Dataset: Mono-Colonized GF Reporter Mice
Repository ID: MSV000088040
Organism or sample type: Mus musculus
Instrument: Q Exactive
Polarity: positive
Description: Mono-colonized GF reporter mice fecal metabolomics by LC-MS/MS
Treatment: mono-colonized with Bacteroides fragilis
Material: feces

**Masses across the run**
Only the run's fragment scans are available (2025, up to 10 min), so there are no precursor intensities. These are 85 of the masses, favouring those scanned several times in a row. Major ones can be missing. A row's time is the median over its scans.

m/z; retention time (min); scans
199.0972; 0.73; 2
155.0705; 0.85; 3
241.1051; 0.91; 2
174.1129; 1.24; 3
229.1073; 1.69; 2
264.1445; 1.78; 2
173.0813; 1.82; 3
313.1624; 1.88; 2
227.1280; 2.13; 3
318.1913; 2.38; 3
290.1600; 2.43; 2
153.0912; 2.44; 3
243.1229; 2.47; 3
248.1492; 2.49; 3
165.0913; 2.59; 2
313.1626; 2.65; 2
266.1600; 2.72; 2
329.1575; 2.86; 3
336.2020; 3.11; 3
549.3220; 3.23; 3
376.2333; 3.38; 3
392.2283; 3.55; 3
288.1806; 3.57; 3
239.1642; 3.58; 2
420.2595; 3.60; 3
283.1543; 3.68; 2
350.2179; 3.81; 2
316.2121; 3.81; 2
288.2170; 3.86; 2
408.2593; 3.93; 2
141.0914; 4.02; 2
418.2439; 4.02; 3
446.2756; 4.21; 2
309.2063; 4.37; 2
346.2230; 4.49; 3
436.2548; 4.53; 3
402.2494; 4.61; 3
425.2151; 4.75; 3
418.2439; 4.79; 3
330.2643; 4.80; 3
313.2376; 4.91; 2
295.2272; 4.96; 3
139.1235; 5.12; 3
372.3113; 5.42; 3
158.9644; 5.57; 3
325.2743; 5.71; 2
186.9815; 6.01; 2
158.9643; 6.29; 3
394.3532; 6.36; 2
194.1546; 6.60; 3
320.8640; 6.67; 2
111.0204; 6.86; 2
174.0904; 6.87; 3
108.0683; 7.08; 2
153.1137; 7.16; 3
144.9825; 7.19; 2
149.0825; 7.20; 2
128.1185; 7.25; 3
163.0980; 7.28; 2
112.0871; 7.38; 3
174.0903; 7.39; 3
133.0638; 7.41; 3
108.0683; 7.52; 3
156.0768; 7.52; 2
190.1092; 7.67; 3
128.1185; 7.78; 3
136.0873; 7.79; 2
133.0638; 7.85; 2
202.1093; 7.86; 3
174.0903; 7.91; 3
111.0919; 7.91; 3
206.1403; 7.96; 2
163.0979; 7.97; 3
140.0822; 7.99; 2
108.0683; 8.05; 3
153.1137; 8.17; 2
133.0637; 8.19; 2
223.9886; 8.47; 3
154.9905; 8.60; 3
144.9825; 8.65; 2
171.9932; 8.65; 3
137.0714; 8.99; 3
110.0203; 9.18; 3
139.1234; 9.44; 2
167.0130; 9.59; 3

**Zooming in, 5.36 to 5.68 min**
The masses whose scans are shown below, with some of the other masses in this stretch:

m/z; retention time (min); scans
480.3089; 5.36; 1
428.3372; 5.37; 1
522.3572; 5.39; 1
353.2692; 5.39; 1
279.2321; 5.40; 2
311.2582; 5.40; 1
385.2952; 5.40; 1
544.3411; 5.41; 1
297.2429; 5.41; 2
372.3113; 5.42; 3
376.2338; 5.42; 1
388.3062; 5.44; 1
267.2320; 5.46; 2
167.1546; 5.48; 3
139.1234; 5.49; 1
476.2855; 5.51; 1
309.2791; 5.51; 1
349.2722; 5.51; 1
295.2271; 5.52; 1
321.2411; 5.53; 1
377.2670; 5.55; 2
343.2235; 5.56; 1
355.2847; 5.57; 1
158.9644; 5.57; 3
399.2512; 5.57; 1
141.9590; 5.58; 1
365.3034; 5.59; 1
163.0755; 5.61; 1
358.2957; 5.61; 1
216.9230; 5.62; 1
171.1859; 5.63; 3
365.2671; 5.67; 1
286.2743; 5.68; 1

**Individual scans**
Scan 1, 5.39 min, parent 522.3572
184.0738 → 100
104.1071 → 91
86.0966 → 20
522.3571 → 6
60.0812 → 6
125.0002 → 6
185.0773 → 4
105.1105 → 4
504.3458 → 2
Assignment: LPC 18:1, C26H52NO7P, [M+H]+; lysophosphatidylcholine by its class-specific fragments.
Peaks:
  522.3571 C26H53NO7P+ (precursor)
  184.0738 C5H15NO4P+
  125.0002 C2H6O4P+
  104.1071 C5H14NO+
  86.0966 C5H12N+
  60.0812 C3H10N+

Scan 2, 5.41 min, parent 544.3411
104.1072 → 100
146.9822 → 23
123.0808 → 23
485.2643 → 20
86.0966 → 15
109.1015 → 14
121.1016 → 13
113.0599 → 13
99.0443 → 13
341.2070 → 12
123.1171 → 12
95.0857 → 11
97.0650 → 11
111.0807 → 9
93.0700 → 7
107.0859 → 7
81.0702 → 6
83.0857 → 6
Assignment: Elutes with scan 1, and together they fit one molecule, C26H52NO7P, as [M+H]+ there and [M+Na]+ here. From this scan alone: Fragments with one fitting formula: 123.1171 C9H15+, 113.0599 C6H9O2+, 111.0807 C7H11O+, 109.1015 C8H13+, 107.0859 C8H11+, 104.1072 C5H14NO+, 99.0443 C5H7O2+, 97.0650 C6H9O+, 95.0857 C7H11+, 93.0700 C7H9+, 86.0966 C5H12N+, 83.0857 C6H11+, 81.0702 C6H9+.

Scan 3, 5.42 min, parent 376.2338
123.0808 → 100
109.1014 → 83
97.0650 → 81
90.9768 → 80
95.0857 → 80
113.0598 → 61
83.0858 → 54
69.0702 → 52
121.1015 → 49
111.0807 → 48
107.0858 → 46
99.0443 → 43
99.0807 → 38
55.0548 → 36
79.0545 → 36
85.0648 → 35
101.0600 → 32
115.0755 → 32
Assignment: Ion formula probably C18H34NO7+.
Peaks:
  115.0755 C6H11O2+
  113.0598 C6H9O2+
  111.0807 C7H11O+
  109.1014 C8H13+
  107.0858 C8H11+
  101.0600 C5H9O2+
  99.0807 C6H11O+
  99.0443 C5H7O2+
  97.0650 C6H9O+
  95.0857 C7H11+
  85.0648 C5H9O+
  83.0858 C6H11+
  79.0545 C6H7+
  69.0702 C5H9+
  55.0548 C4H7+

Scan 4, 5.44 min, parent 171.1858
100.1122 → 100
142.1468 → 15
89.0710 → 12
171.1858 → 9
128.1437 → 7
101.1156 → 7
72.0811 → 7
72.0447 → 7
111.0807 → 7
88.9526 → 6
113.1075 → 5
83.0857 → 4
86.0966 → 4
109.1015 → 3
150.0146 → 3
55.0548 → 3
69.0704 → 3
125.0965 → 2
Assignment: C10H23N2+; most likely C10H22N2 as [M+H]+. No structure assigned.
Peaks:
  171.1858 C10H23N2+ (precursor)
  128.1437 C8H18N+ (loss of C2H5N)
  113.1075 C6H13N2+ (loss of C4H10)
  100.1122 C6H14N+ (loss of C4H9N)
  83.0857 C6H11+ (loss of C4H12N2)
  72.0811 C4H10N+ (loss of C6H13N)

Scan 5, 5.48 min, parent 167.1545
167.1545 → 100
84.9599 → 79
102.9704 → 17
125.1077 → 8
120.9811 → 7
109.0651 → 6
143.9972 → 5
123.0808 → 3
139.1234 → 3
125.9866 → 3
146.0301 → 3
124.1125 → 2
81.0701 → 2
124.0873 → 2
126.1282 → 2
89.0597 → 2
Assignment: Ion formula probably C10H19N2+. This spectrum alone may not be enough to confirm it.

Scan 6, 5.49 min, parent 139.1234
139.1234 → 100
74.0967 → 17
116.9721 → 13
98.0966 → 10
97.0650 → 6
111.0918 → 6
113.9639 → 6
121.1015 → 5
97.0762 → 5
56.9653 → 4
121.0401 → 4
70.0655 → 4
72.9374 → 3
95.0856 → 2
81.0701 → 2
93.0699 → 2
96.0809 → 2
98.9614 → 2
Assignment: Ion formula probably C8H15N2+. This spectrum alone may not be enough to confirm it.
Peaks:
  139.1234 C8H15N2+ (precursor)
  111.0918 C6H11N2+ (loss of C2H4)
  98.0966 C6H12N+ (loss of C2H3N)
  97.0762 C5H9N2+ (loss of C3H6)
  96.0809 C6H10N+ (loss of C2H5N)
  95.0856 C7H11+ (loss of CH4N2)
  93.0699 C7H9+ (loss of CH6N2)
  81.0701 C6H9+ (loss of C2H6N2)
  74.0967 C4H12N+ (loss of C4H3N)
  70.0655 C4H8N+ (loss of C4H7N)

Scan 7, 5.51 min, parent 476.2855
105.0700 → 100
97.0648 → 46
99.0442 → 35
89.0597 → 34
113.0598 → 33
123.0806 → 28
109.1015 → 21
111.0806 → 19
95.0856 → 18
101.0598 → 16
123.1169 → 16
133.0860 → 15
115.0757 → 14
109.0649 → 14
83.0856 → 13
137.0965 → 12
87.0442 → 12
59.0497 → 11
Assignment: Ion formula probably C23H42NO9+.
Peaks:
  133.0860 C6H13O3+
  123.1169 C9H15+
  115.0757 C6H11O2+
  113.0598 C6H9O2+
  111.0806 C7H11O+
  109.1015 C8H13+
  109.0649 C7H9O+
  105.0700 C8H9+
  101.0598 C5H9O2+
  99.0442 C5H7O2+
  97.0648 C6H9O+
  95.0856 C7H11+
  89.0597 C4H9O2+
  87.0442 C4H7O2+
  83.0856 C6H11+
  59.0497 C3H7O+

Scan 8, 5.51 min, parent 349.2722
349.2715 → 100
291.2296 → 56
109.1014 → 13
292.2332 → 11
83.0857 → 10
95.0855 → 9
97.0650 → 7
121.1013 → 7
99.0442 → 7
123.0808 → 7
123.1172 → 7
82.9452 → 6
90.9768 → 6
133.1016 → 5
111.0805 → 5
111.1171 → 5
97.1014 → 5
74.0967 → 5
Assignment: Fragments with one fitting formula: 133.1016 C10H13+, 123.1172 C9H15+, 111.1171 C8H15+, 111.0805 C7H11O+, 109.1014 C8H13+, 99.0442 C5H7O2+, 97.1014 C7H13+, 97.0650 C6H9O+, 95.0855 C7H11+, 83.0857 C6H11+, 74.0967 C4H12N+.

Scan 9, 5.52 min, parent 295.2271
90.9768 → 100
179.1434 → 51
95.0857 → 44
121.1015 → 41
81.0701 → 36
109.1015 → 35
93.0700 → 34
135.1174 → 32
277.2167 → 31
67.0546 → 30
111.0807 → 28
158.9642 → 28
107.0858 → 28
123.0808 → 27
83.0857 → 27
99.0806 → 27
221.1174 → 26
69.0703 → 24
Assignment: C18H31O3+; most likely C18H30O3 as [M+H]+. No structure assigned.
Peaks:
  277.2167 C18H29O2+ (loss of H2O)
  179.1434 C12H19O+
  135.1174 C10H15+
  111.0807 C7H11O+
  109.1015 C8H13+
  107.0858 C8H11+
  99.0806 C6H11O+
  95.0857 C7H11+
  93.0700 C7H9+
  83.0857 C6H11+
  81.0701 C6H9+
  69.0703 C5H9+
  67.0546 C5H7+

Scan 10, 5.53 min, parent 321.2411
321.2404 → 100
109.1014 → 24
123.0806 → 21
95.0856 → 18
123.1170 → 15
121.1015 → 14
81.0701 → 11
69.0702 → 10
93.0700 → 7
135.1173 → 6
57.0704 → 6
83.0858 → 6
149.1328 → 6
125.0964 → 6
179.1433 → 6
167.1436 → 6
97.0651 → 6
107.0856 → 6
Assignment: Fragments with one fitting formula: 167.1436 C11H19O+, 149.1328 C11H17+, 135.1173 C10H15+, 125.0964 C8H13O+, 123.1170 C9H15+, 109.1014 C8H13+, 107.0856 C8H11+, 97.0651 C6H9O+, 95.0856 C7H11+, 93.0700 C7H9+, 83.0858 C6H11+, 81.0701 C6H9+, 69.0702 C5H9+, 57.0704 C4H9+.

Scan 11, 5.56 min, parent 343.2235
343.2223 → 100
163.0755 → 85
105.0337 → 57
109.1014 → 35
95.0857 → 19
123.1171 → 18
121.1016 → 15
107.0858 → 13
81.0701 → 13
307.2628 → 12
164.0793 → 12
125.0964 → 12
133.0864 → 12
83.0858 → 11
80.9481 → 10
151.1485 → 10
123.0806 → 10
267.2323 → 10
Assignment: Fragments with one fitting formula: 151.1485 C11H19+, 133.0864 C6H13O3+, 125.0964 C8H13O+, 123.1171 C9H15+, 109.1014 C8H13+, 107.0858 C8H11+, 95.0857 C7H11+, 83.0858 C6H11+, 81.0701 C6H9+. Candidate ion formulas, none certain: C17H31N2O5+, score 0.48.

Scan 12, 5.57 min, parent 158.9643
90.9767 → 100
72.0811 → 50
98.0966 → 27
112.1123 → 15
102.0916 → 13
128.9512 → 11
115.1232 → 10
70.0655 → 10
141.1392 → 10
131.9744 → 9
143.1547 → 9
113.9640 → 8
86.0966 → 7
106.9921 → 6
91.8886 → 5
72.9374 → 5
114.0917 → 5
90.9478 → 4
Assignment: No annotation.

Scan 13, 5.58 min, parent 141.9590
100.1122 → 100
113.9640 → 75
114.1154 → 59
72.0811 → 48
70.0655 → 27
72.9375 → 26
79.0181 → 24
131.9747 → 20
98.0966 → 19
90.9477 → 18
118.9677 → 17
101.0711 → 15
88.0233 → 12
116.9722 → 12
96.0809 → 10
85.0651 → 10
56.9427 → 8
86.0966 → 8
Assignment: Mass differences fit CO to 113.9640.

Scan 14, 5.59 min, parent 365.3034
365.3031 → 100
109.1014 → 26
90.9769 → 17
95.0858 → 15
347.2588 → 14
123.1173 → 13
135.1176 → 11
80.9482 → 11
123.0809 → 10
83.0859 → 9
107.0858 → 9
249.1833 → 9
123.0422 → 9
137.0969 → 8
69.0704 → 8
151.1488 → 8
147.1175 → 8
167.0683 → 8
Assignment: Ion formula probably C21H42NaO3+.
Peaks:
  365.3031 C21H42NaO3+ (precursor)
  249.1833 C14H26NaO2+
  167.0683 C7H12NaO3+
  151.1488 C11H19+
  147.1175 C11H15+
  135.1176 C10H15+
  123.1173 C9H15+
  123.0422 C5H8NaO2+
  109.1014 C8H13+
  107.0858 C8H11+
  95.0858 C7H11+
  83.0859 C6H11+
  69.0704 C5H9+

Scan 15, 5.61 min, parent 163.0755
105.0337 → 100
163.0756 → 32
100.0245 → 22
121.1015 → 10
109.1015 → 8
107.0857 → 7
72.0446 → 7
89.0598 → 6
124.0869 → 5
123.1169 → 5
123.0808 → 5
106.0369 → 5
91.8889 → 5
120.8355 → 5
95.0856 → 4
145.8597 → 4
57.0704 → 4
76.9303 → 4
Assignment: C10H11O2+; most likely C10H10O2 as [M+H]+. No structure assigned.
Peaks:
  163.0756 C10H11O2+ (precursor)
  107.0857 C8H11+ (loss of C2O2)
  105.0337 C7H5O+ (loss of C3H6O)
Ranked candidates for C10H10O2 [M+H]+:
  3-oxatricyclo[5.2.1.01,5]dec-8-en-2-ylidenemethanone, O=C=C1OCC2CC3C=CC12C3 (0.14)
  Benzoylacetone, CC(=O)CC(=O)c1ccccc1 (0.14)
  Allyl benzoate, C=CCOC(=O)c1ccccc1 (0.10)
  something else (0.62)

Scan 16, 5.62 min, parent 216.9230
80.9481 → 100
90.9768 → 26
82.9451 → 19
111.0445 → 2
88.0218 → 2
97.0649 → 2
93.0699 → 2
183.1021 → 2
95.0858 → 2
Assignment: Reads as salt cluster ion (C2O2ClF3Na3+).

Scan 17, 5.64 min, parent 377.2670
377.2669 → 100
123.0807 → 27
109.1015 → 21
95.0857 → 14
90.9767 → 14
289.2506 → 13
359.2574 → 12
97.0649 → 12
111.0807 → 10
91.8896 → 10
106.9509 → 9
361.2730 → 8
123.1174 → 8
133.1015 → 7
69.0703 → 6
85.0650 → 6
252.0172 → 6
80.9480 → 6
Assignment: C21H38NaO4+; most likely C21H38O4 as [M+Na]+. No structure assigned.
Peaks:
  377.2669 C21H38NaO4+ (precursor)
  359.2574 C21H36NaO3+ (loss of H2O)
  289.2506 C18H34NaO+ (loss of C3H4O3)
  133.1015 C10H13+
  123.1174 C9H15+
  111.0807 C7H11O+
  109.1015 C8H13+
  97.0649 C6H9O+
  95.0857 C7H11+
  85.0650 C5H9O+
  69.0703 C5H9+

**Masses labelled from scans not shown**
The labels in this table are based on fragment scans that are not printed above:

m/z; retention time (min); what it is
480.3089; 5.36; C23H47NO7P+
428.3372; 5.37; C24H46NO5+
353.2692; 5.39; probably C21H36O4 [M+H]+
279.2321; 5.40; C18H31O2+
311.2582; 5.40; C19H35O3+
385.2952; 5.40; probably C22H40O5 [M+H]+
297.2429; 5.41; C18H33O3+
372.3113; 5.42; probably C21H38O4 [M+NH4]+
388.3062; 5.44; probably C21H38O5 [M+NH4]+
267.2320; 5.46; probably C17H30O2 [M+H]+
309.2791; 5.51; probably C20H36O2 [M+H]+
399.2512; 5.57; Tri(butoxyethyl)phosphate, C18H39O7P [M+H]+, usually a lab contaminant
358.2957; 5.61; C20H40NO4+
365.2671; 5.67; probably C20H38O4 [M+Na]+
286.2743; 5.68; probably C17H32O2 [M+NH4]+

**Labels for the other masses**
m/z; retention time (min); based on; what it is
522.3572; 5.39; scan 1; LPC 18:1, C26H52NO7P [M+H]+
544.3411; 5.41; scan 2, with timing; probably [M+Na]+ of the molecule that gives 522.3572 (LPC 18:1)
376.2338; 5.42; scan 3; tentatively C18H34NO7+
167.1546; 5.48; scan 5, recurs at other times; tentatively C10H19N2+ (perhaps background, or a peak's tail)
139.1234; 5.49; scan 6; tentatively C8H15N2+
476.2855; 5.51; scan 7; tentatively C23H42NO9+
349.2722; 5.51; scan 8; unknown
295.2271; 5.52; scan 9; probably C18H30O3 [M+H]+
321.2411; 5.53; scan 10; unknown
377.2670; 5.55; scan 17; probably C21H38O4 [M+Na]+
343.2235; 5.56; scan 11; unknown
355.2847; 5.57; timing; probably [M+H]+ of the molecule that gives 377.2670 (C21H38O4)
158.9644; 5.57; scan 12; unknown
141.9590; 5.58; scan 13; unknown
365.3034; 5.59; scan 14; tentatively C21H42NaO3+
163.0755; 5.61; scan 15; probably C10H10O2 [M+H]+
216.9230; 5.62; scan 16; probably a salt cluster ion
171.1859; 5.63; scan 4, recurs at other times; probably C10H22N2 [M+H]+ (perhaps background, or a peak's tail)

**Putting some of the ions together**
- At 5.39 min, 2 masses probably come from one molecule, LPC 18:1 (C26H52NO7P): 522.3572 [M+H]+ and 544.3411 [M+Na]+.
- At 5.55 min, 2 masses probably come from one molecule, C21H38O4: 377.2670 [M+Na]+ and 355.2847 [M+H]+.